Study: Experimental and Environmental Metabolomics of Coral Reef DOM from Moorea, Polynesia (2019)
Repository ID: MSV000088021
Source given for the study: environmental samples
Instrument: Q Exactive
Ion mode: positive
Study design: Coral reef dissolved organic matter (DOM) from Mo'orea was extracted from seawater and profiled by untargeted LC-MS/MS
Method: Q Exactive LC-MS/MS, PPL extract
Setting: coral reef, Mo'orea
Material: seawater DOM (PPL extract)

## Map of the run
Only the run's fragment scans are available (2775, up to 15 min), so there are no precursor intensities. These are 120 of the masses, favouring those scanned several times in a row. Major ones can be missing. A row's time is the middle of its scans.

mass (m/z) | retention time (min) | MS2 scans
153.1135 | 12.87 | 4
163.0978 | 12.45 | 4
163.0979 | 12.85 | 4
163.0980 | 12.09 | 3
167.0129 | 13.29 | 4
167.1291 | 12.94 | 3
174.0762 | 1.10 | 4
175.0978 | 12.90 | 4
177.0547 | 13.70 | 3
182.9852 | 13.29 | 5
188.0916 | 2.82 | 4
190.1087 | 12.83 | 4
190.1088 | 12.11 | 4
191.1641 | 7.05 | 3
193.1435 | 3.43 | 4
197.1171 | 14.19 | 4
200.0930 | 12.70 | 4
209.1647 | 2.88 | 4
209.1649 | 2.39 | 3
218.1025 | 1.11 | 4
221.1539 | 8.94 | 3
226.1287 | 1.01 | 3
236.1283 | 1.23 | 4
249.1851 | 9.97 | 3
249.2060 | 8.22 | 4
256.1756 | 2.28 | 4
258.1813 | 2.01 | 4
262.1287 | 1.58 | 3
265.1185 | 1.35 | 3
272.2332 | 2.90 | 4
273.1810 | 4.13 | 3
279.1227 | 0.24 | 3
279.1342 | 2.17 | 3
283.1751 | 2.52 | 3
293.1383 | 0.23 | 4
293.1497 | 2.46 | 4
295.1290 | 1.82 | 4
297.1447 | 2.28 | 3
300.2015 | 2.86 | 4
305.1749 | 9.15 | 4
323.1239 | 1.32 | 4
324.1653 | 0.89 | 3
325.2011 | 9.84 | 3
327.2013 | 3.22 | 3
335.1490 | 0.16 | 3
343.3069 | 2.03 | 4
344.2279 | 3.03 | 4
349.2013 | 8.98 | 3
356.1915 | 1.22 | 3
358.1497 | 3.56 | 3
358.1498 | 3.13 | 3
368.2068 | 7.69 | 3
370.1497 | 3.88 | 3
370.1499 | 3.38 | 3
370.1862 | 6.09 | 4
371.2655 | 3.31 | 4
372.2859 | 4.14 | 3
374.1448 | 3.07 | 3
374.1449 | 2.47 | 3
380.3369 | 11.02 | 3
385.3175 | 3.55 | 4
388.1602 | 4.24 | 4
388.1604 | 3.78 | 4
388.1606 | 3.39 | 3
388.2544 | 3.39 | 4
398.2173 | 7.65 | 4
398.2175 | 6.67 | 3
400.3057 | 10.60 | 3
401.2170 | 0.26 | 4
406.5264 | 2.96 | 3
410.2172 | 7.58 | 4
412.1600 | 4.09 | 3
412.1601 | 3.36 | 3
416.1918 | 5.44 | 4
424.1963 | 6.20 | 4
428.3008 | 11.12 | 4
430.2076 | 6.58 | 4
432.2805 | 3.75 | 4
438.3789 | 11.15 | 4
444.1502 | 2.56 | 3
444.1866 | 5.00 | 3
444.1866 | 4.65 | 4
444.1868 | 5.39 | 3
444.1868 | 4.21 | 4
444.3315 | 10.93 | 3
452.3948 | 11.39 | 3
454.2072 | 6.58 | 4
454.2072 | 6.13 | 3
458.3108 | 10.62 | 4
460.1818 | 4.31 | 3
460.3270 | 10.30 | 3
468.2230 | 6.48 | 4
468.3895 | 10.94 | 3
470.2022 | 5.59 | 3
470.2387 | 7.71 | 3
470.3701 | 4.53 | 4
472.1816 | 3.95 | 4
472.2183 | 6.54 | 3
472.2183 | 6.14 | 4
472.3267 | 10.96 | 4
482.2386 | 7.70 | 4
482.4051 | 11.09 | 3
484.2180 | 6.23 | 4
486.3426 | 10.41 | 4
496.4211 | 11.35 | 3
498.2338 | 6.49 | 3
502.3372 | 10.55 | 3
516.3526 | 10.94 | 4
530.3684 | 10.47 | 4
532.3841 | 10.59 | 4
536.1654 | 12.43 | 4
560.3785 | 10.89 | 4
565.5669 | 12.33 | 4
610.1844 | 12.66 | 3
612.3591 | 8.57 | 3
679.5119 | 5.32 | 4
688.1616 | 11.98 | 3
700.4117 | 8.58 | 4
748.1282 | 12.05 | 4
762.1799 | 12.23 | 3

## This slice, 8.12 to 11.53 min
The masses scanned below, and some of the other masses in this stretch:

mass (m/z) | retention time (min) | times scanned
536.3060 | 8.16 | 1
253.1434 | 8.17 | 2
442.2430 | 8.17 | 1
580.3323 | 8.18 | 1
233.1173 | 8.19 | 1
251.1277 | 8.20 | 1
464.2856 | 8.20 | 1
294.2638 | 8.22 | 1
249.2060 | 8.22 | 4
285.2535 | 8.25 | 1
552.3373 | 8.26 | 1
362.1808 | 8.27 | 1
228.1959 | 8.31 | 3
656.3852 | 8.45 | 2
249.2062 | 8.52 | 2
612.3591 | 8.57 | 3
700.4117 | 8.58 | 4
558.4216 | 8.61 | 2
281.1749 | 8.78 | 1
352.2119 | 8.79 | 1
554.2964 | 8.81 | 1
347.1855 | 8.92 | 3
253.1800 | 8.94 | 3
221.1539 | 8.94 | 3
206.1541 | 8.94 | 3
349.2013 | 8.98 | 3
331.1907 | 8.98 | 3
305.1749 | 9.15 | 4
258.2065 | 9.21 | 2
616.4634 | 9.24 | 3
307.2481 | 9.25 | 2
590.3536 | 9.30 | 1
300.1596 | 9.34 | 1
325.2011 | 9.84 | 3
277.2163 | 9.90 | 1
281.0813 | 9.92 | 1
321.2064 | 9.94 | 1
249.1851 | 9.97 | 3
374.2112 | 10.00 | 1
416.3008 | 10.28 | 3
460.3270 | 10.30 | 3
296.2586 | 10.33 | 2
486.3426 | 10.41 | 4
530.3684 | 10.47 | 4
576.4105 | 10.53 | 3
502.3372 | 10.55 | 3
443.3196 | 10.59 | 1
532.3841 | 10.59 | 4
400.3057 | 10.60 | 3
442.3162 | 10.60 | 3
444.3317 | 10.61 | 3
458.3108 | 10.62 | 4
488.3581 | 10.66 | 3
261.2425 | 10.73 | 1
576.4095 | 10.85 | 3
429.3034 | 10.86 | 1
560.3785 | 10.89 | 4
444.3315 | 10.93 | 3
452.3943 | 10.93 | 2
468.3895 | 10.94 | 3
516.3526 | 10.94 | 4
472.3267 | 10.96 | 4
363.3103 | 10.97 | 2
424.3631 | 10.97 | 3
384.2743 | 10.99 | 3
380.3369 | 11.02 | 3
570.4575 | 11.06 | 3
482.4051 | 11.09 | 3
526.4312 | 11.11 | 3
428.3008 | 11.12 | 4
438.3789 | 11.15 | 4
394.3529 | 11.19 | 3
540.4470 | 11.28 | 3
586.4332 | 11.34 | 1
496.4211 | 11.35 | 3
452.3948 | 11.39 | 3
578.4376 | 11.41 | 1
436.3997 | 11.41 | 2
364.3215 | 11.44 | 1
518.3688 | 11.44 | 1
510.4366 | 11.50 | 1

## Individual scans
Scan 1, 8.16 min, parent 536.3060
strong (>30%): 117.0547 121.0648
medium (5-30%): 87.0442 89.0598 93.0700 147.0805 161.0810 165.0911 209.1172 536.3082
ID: Tentatively COC(=O)COCCOCCOCCOCCOCCOCCOCCOCCOc1ccccc1 (C25H42O11, [M+NH4]+).
Candidates for C25H42O11 [M+NH4]+, with the chance of each:
COC(=O)COCCOCCOCCOCCOCCOCCOCCOCCOc1ccccc1, p=0.57
O=C(O)CCOCCOCCOCCOCCOCCOCCOCCOCCOc1ccccc1, p=0.08
other, p=0.35

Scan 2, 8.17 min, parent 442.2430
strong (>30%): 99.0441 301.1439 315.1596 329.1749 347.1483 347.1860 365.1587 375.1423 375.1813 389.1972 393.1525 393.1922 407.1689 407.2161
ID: Ion formula probably C22H36NO8+.

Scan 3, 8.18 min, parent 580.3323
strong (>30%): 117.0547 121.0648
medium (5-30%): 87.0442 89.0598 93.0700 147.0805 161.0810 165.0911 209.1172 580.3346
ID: Tentatively COC(=O)COCCOCCOCCOCCOCCOCCOCCOCCOCCOc1ccccc1 (C27H46O12, [M+NH4]+). Class: Phenol ethers.
Candidates for C27H46O12 [M+NH4]+, with the chance of each:
COC(=O)COCCOCCOCCOCCOCCOCCOCCOCCOCCOc1ccccc1, p=0.57
O=C(O)CCOCCOCCOCCOCCOCCOCCOCCOCCOCCOc1ccccc1, p=0.06
other, p=0.37

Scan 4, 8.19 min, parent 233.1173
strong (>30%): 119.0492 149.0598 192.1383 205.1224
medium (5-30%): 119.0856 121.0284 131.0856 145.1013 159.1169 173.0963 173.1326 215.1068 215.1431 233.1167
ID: Mass differences fit H2O to 215.1068, CO to 205.1224, C2H4O2 to 173.0963. Ion formula C14H17O3+; adduct and structure open.

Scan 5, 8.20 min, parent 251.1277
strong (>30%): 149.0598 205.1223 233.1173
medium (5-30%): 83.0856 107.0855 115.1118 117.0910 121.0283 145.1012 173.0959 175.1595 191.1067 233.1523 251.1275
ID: Mass differences fit H2O to 233.1173, CH2O2 to 205.1223. C14H19O4+; most likely C14H18O4 as [M+H]+. No structure assigned. This scan alone may not settle the call.

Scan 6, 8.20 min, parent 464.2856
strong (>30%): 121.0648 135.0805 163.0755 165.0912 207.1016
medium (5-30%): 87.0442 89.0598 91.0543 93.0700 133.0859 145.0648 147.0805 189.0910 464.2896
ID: Ion formula probably C22H42NO9+.

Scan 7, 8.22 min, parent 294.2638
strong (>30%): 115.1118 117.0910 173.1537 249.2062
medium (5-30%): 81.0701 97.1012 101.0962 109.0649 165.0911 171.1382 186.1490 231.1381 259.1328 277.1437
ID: Mass differences fit C2H7N to 249.2062. C15H36NO4+; most likely C15H32O4 as [M+NH4]+. No structure assigned.
Candidates for C15H32O4 [M+NH4]+, with the chance of each:
1-[2-[2-(2-ethoxypropoxy)propoxy]propoxy]butane, CCCCOCC(C)OCC(C)OCC(C)OCC, p=0.11
other, p=0.89

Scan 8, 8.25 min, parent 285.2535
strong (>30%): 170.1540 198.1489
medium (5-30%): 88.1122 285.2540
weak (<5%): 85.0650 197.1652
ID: Tentatively N,N'-dipentylhexanediamide, CCCCCNC(=O)CCCCC(=O)NCCCCC (C16H32N2O2, [M+H]+). Class: Fatty Acyls.
Candidates for C16H32N2O2 [M+H]+, with the chance of each:
N,N'-dipentylhexanediamide, CCCCCNC(=O)CCCCC(=O)NCCCCC, p=0.57
N,N'-bis(3-methylbutyl)hexanediamide, CC(C)CCNC(=O)CCCCC(=O)NCCC(C)C, p=0.06
other, p=0.37

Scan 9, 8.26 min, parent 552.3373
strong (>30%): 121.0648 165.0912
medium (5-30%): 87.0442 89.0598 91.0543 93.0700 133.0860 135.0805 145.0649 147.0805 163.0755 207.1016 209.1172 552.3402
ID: Tentatively OCCOCCOCCOCCOCCOCCOCCOCCOCCOCCOc1ccccc1 or a related isomer (C26H46O11, [M+NH4]+).
Candidates for C26H46O11 [M+NH4]+, with the chance of each:
OCCOCCOCCOCCOCCOCCOCCOCCOCCOCCOc1ccccc1, p=0.16
other, p=0.84

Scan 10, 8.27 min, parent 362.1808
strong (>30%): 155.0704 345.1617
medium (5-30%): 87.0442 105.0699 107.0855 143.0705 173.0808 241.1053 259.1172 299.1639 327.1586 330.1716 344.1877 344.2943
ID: Tentatively CC1CC(=O)OC(C)CC(=O)OC(C)CC(=O)OC(C)CC(=O)O1 (C16H24O8, [M+NH4]+).
Candidates for C16H24O8 [M+NH4]+, with the chance of each:
CC1CC(=O)OC(C)CC(=O)OC(C)CC(=O)OC(C)CC(=O)O1, p=0.50
other, p=0.50

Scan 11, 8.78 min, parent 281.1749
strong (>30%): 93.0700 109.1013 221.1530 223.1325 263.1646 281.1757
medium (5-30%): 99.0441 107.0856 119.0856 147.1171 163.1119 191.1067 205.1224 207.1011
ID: Mass differences fit H2O to 263.1646, C2H4O2 to 221.1530. C16H25O4+; most likely C16H24O4 as [M+H]+. No structure assigned.

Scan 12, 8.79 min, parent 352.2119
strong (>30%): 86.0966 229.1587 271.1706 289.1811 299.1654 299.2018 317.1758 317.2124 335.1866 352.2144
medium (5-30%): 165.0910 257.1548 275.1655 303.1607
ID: Mass differences fit NH3 to 335.1866, H2O + NH3 to 317.1758. Fragments with one fitting formula: 86.0966 C5H12N+. Commonly read as 86.0966 (leucine or isoleucine immonium), though other structures fit. Formula: undetermined. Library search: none.

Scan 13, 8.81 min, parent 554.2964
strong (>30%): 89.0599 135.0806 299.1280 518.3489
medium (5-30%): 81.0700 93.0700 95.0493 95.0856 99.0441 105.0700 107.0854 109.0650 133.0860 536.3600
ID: Ion formula probably C28H44NO10+.

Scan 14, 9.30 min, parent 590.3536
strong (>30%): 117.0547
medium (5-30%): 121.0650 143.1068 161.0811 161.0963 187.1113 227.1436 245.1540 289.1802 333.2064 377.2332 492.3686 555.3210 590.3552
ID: C29H52NO11+; most likely C29H48O11 as [M+NH4]+. No structure assigned.

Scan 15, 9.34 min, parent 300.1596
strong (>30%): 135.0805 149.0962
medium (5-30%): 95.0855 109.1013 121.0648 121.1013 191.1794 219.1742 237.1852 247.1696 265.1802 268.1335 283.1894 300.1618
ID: Mass differences fit CH4O to 268.1335. C18H22NO3+; most likely C18H21NO3 as [M+H]+. No structure assigned.

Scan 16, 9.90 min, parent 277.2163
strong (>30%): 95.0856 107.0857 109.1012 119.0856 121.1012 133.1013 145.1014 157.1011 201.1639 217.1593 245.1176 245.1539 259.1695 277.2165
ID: Ion formula C18H29O2+; adduct and structure open.

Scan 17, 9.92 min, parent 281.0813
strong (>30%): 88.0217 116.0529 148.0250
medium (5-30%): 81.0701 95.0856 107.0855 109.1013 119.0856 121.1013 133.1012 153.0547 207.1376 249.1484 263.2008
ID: C10H21N2OS3+; most likely C10H20N2OS3 as [M+H]+. No structure assigned. This scan alone may not settle the call.
Candidates for C10H20N2OS3 [M+H]+, with the chance of each:
S-(diethylcarbamothioylsulfanyl) N,N-diethylcarbamothioate, CCN(CC)C(=O)SSC(=S)N(CC)CC, p=0.22
other, p=0.78

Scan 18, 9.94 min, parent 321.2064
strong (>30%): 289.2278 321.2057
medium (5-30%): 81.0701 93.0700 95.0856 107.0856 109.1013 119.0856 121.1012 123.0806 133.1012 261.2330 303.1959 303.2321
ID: Mass differences fit H2O to 303.1959. Ion formula C19H29O4+; adduct and structure open.

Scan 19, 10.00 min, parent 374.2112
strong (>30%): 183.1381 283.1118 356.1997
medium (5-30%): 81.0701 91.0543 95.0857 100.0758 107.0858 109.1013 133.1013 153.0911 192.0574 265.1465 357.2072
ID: Mass differences fit H2O to 356.1997. Fragments with one fitting formula: 153.0911 C9H13O2+, 109.1013 C8H13+, 100.0758 C5H10NO+, 95.0857 C7H11+, 91.0543 C7H7+. Commonly read as 91.0543 (benzyl or tropylium), though other structures fit. Formula candidates: C17H32N3O4S+ 0.32. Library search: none.

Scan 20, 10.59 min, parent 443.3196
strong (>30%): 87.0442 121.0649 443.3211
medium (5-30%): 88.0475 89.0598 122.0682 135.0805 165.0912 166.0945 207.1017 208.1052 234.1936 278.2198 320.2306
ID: C24H44NO6+; most likely C24H40O6 as [M+NH4]+. No structure assigned. The selected precursor is its M+1 isotope peak.

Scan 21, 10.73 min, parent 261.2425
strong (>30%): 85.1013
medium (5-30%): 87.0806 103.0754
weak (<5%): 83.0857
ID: C15H33O3+; most likely C15H32O3 as [M+H]+. No structure assigned.
Candidates for C15H32O3 [M+H]+, with the chance of each:
CCCCCCCCCCOCCOCC(C)O (in silico), p=0.12
other, p=0.88

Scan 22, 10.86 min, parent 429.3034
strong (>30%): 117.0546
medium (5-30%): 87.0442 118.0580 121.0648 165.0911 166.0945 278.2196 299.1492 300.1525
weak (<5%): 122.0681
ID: Ion formula probably C23H42NO6+. The selected precursor is its M+1 isotope peak.

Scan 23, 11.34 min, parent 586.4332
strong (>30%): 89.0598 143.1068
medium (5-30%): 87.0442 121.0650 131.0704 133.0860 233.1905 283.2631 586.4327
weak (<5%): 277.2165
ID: Fragments with one fitting formula: 143.1068 C8H15O2+, 133.0860 C6H13O3+, 131.0704 C6H11O3+, 89.0598 C4H9O2+, 87.0442 C4H7O2+. Commonly read as 133.0860 (polyethylene glycol unit), 89.0598 (polyethylene glycol unit), though other structures fit. Formula candidates: C32H60NO8+ 0.22. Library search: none.

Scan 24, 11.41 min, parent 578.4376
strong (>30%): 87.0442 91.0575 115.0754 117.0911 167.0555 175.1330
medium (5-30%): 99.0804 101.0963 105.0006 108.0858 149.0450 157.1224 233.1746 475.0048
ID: Fragments with one fitting formula: 149.0450 C5H9O5+, 117.0911 C6H13O2+, 115.0754 C6H11O2+, 99.0804 C6H11O+, 87.0442 C4H7O2+. Formula: undetermined. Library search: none.

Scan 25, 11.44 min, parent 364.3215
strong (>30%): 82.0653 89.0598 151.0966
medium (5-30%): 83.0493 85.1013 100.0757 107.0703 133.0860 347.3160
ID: Ion formula C23H42NO2+; adduct and structure open. This scan alone may not settle the call.

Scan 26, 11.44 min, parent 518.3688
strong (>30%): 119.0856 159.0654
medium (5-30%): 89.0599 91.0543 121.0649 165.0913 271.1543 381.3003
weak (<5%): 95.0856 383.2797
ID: Tentatively 2,3-diacetyloxypropyl 12-acetyloxyoctadecanoate, CCCCCCC(CCCCCCCCCCC(=O)OCC(COC(C)=O)OC(C)=O)OC(C)=O or a related isomer (C27H48O8, [M+NH4]+).

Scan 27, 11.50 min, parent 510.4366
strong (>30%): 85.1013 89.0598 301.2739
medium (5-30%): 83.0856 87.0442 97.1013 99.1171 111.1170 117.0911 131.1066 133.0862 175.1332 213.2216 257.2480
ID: Tentatively CCCCCCCCCCCCCCCOCCOCCOCCOCCOCCOCCO or a related isomer (C27H56O7, [M+NH4]+).

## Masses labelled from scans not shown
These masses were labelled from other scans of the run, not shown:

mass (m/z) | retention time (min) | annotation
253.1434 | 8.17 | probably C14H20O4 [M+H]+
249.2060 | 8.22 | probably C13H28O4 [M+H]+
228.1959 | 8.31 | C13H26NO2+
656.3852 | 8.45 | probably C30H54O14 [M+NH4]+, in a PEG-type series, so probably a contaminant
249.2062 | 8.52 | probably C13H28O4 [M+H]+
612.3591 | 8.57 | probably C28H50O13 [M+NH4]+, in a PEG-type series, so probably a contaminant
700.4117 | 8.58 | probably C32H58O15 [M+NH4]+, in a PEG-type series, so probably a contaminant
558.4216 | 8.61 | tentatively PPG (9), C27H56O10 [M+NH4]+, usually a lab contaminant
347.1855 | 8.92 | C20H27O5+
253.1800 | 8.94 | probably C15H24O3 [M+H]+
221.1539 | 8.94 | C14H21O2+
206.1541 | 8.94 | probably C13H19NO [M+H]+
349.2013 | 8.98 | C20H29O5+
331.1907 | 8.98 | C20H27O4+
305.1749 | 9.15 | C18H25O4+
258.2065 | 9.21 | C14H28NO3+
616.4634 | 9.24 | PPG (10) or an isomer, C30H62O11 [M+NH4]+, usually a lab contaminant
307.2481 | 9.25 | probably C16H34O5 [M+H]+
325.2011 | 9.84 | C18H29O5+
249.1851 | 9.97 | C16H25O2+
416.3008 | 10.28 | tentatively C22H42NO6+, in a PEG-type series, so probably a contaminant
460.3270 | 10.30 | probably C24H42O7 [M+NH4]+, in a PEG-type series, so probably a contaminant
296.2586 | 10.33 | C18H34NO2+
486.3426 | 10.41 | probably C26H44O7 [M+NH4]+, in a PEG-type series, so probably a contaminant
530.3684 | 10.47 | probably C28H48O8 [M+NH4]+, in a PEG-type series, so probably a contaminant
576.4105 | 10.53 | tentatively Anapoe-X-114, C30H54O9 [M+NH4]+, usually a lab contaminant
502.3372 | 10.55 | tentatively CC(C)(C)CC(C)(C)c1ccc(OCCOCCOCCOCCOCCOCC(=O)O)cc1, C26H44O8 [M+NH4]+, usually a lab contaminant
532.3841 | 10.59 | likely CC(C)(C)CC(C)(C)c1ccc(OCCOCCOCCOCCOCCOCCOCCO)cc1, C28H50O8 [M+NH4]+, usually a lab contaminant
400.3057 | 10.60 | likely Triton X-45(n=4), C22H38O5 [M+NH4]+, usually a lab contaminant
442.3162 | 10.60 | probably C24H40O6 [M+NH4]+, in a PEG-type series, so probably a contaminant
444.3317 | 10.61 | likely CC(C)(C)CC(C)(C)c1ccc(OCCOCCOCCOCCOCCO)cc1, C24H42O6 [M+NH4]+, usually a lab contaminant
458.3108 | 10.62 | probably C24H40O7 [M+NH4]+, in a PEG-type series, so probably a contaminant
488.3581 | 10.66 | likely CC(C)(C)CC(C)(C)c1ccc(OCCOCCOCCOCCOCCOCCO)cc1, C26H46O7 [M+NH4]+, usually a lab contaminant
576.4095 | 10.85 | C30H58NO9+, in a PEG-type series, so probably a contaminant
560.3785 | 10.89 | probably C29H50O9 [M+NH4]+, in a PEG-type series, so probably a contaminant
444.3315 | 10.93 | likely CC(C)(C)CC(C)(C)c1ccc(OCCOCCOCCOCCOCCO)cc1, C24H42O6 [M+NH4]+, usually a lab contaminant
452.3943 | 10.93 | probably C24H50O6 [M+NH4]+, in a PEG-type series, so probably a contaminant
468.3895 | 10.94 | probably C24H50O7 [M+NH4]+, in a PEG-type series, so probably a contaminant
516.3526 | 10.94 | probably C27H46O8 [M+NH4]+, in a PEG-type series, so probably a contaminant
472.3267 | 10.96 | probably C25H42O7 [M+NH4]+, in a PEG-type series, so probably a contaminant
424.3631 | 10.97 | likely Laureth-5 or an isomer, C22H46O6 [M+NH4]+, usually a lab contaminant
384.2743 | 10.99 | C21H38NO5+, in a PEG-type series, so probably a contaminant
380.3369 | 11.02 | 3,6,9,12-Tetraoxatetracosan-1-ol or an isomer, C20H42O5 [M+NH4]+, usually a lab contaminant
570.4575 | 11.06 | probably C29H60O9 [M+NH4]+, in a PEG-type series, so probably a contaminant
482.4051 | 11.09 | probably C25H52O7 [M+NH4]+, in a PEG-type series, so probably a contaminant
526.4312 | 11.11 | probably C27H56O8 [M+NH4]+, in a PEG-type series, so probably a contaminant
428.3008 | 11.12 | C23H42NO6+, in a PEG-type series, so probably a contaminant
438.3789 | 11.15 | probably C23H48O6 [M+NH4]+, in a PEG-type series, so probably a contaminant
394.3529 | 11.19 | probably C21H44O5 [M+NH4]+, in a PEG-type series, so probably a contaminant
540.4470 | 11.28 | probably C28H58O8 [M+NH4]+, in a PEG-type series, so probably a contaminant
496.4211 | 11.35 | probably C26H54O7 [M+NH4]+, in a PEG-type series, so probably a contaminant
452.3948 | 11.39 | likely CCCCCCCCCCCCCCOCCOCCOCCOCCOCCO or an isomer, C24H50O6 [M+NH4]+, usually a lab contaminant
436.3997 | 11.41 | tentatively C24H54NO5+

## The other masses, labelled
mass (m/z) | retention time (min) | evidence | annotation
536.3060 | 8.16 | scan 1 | tentatively COC(=O)COCCOCCOCCOCCOCCOCCOCCOCCOc1ccccc1, C25H42O11 [M+NH4]+, usually a lab contaminant
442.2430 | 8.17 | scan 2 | tentatively C22H36NO8+
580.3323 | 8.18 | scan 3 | tentatively COC(=O)COCCOCCOCCOCCOCCOCCOCCOCCOCCOc1ccccc1, C27H46O12 [M+NH4]+, usually a lab contaminant
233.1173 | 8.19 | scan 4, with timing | probably [M+H-H2O]+ of the molecule that gives 251.1277 (C14H18O4)
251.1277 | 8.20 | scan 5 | probably C14H18O4 [M+H]+
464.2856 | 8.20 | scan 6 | tentatively C22H42NO9+
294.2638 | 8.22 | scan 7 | probably C15H32O4 [M+NH4]+
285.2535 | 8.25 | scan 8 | tentatively N,N'-dipentylhexanediamide, C16H32N2O2 [M+H]+, usually a lab contaminant
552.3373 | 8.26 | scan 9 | tentatively OCCOCCOCCOCCOCCOCCOCCOCCOCCOCCOc1ccccc1 or an isomer, C26H46O11 [M+NH4]+, usually a lab contaminant
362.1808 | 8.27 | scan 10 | tentatively CC1CC(=O)OC(C)CC(=O)OC(C)CC(=O)OC(C)CC(=O)O1, C16H24O8 [M+NH4]+
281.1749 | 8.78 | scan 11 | probably C16H24O4 [M+H]+
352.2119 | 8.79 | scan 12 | unlabelled
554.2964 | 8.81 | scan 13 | tentatively C28H44NO10+
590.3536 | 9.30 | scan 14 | probably C29H48O11 [M+NH4]+
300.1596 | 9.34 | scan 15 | probably C18H21NO3 [M+H]+
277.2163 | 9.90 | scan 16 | C18H29O2+
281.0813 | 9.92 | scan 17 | probably C10H20N2OS3 [M+H]+
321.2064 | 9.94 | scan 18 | C19H29O4+
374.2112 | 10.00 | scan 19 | unlabelled
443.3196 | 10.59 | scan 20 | perhaps an isotope peak of C24H44NO6+
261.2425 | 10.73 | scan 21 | probably C15H32O3 [M+H]+
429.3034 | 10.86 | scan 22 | perhaps an isotope peak of C23H42NO6+
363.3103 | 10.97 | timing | probably [M+H]+ of the molecule that gives 380.3369 (3,6,9,12-Tetraoxatetracosan-1-ol or an isomer), usually a lab contaminant
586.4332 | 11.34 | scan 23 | unlabelled
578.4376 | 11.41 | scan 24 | unlabelled
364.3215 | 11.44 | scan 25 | probably C23H42NO2+
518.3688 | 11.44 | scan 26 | tentatively 2,3-diacetyloxypropyl 12-acetyloxyoctadecanoate or an isomer, C27H48O8 [M+NH4]+
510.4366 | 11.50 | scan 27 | tentatively CCCCCCCCCCCCCCCOCCOCCOCCOCCOCCOCCO or an isomer, C27H56O7 [M+NH4]+, usually a lab contaminant

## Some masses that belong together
- At 8.20 min, 2 masses probably come from one molecule, C14H18O4: 251.1277 [M+H]+ and 233.1173 [M+H-H2O]+.
- At 11.02 min, 2 masses probably come from one molecule, 3,6,9,12-Tetraoxatetracosan-1-ol or an isomer (C20H42O5), usually a lab contaminant: 380.3369 [M+NH4]+ and 363.3103 [M+H]+.